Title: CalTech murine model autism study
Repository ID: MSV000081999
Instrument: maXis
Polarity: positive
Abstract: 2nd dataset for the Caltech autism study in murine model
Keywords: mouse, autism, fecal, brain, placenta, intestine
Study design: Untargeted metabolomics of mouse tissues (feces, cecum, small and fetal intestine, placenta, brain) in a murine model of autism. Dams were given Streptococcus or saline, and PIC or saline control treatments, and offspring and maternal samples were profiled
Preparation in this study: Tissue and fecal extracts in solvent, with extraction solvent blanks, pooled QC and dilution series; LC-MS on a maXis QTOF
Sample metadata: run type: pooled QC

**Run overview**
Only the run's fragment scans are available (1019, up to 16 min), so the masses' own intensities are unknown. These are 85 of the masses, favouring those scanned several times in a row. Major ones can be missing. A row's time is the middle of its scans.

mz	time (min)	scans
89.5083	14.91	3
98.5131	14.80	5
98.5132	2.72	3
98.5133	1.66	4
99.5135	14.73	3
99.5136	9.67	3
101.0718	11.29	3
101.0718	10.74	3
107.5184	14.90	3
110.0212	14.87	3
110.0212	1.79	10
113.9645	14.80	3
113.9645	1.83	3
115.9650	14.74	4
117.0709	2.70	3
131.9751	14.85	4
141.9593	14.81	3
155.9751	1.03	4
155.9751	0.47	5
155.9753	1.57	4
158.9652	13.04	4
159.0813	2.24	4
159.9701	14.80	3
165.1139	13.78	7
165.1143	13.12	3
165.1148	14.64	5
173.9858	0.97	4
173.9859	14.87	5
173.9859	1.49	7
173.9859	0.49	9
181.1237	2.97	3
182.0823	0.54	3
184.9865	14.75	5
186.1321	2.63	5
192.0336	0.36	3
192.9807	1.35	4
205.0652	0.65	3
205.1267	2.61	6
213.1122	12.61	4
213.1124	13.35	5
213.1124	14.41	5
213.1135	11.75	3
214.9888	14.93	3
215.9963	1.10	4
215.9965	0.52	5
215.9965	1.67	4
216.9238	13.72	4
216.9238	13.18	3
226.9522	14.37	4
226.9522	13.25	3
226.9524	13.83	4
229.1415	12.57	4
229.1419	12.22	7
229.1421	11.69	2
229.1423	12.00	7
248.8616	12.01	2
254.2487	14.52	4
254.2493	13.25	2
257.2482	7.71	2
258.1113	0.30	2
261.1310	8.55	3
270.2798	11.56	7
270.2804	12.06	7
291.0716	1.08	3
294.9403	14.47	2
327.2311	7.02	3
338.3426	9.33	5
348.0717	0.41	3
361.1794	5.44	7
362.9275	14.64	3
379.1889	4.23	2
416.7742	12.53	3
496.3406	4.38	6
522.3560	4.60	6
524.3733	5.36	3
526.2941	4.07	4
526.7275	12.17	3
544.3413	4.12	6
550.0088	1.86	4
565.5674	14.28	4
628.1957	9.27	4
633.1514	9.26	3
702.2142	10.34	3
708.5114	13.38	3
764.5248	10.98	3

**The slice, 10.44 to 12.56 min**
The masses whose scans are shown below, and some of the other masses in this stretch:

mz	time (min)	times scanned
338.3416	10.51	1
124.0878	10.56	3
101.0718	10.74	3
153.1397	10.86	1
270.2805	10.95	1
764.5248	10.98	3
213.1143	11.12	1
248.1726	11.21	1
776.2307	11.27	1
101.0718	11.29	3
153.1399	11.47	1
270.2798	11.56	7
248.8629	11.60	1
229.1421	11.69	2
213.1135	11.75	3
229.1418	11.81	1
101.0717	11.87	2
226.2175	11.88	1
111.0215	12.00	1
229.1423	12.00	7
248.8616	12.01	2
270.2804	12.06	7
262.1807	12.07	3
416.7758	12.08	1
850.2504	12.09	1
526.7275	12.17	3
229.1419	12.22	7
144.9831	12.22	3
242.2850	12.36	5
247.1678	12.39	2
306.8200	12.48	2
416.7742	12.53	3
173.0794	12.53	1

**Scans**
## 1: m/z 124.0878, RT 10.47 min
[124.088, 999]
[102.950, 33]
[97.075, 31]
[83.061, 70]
Ion formula probably C6H10N3+.
Peak assignments: 83.061 C4H7N2+ loss of C2H3N | 97.075 C5H9N2+ loss of HCN | 124.088 precursor

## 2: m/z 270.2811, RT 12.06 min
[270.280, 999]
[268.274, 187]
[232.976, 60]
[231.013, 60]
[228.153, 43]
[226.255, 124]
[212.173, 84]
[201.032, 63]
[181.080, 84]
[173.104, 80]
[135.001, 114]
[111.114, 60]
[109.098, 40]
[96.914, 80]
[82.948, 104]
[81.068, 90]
Ion formula probably C17H36NO+. A better scan would help confirm this.

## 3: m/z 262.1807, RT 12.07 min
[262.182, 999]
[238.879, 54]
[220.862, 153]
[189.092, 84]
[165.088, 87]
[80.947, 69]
Ion formula probably C16H24NO2+. A better scan would help confirm this.

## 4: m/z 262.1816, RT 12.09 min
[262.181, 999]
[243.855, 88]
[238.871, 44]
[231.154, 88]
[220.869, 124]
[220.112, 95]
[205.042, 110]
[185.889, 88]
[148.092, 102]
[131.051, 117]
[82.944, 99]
Ion formula probably C16H24NO2+. A better scan would help confirm this.

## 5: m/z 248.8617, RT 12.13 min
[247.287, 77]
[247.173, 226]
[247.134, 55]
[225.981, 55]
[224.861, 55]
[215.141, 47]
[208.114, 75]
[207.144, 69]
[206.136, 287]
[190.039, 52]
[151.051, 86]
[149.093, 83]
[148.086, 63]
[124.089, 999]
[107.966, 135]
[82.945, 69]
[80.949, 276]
Reads as inorganic or metal-containing ion. A better scan would help confirm this.

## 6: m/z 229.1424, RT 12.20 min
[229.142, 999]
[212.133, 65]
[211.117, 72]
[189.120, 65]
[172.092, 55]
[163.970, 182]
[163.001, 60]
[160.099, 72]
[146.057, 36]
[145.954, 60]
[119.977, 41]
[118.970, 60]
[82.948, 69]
Ion formula probably C12H21O4+. Possibly formed in the source.

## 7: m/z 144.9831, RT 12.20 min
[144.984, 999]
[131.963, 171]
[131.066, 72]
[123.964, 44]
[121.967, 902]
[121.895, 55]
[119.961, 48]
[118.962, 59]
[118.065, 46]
Ion formula probably C5H2N2NaS+. The call may need more than this one scan. Much of the strong signal is not assigned to this ion.

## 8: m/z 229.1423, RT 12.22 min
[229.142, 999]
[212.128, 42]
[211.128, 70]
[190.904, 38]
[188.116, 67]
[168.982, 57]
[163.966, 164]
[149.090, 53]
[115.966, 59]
Ion formula probably C12H21O4+. Possibly formed in the source.

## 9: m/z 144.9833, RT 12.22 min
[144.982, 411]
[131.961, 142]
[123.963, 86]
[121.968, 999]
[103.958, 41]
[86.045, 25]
Reads as inorganic or metal-containing ion. A better scan would help confirm this.

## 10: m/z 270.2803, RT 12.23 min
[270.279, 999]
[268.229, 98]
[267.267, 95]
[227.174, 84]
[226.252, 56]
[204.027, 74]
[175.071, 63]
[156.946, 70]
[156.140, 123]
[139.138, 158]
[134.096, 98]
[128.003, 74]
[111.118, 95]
Ion formula probably C17H36NO+. A better scan would help confirm this.

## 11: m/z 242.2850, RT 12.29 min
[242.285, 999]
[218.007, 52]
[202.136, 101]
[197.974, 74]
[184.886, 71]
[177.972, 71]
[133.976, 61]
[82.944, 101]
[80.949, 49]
Ion formula probably C16H36N+.

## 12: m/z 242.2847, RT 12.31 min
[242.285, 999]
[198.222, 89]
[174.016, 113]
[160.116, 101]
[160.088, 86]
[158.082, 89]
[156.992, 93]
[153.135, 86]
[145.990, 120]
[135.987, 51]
Ion formula probably C16H36N+.

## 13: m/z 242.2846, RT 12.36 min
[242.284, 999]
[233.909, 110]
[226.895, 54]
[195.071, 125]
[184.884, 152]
Ion formula probably C16H36N+.

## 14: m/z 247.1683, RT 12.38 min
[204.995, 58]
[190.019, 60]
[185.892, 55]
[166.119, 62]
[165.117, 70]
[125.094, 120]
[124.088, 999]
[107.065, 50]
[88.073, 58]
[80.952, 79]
Ion formula probably C12H19N6+. A better scan would help confirm this.
Peak assignments: 124.088 C6H10N3+

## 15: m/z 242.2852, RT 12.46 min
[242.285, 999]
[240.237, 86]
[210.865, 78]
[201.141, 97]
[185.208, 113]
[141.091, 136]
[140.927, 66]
Ion formula probably C16H36N+. A better scan would help confirm this.

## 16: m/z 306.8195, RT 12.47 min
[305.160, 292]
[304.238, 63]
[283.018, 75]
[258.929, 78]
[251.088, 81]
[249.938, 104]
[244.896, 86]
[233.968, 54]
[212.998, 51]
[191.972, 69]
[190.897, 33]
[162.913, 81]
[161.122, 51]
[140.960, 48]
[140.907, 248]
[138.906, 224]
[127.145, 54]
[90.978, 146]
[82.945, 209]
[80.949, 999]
Reads as inorganic or metal-containing ion.

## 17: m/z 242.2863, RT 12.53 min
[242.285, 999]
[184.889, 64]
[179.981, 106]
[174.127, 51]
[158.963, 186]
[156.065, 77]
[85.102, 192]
The ion is C16H36N+. A better scan would help confirm this.

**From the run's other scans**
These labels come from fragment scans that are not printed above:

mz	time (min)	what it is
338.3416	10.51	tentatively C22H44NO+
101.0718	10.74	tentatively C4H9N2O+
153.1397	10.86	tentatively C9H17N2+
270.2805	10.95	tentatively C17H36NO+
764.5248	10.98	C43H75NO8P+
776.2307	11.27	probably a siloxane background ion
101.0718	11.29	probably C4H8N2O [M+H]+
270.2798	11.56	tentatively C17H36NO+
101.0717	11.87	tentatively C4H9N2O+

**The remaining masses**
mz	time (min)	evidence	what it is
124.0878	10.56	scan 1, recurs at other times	tentatively C6H10N3+ (perhaps background, or a peak's tail)
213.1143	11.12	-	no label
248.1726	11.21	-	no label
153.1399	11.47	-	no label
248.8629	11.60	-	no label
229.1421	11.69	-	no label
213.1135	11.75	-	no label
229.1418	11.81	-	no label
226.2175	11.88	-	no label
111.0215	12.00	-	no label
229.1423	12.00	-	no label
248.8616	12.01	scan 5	probably an inorganic or metal-containing ion
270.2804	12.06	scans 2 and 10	tentatively C17H36NO+
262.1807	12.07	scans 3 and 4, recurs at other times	tentatively C16H24NO2+ (perhaps background, or a peak's tail)
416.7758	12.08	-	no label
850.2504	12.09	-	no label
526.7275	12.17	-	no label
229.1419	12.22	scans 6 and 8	tentatively C12H21O4+
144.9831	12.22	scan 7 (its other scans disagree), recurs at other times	tentatively C5H2N2NaS+ (the spectrum may be mixed) (perhaps background, or a peak's tail)
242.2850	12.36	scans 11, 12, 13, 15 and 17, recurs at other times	tentatively C16H36N+ (perhaps background, or a peak's tail)
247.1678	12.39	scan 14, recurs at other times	tentatively C12H19N6+ (perhaps background, or a peak's tail)
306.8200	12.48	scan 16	probably an inorganic or metal-containing ion
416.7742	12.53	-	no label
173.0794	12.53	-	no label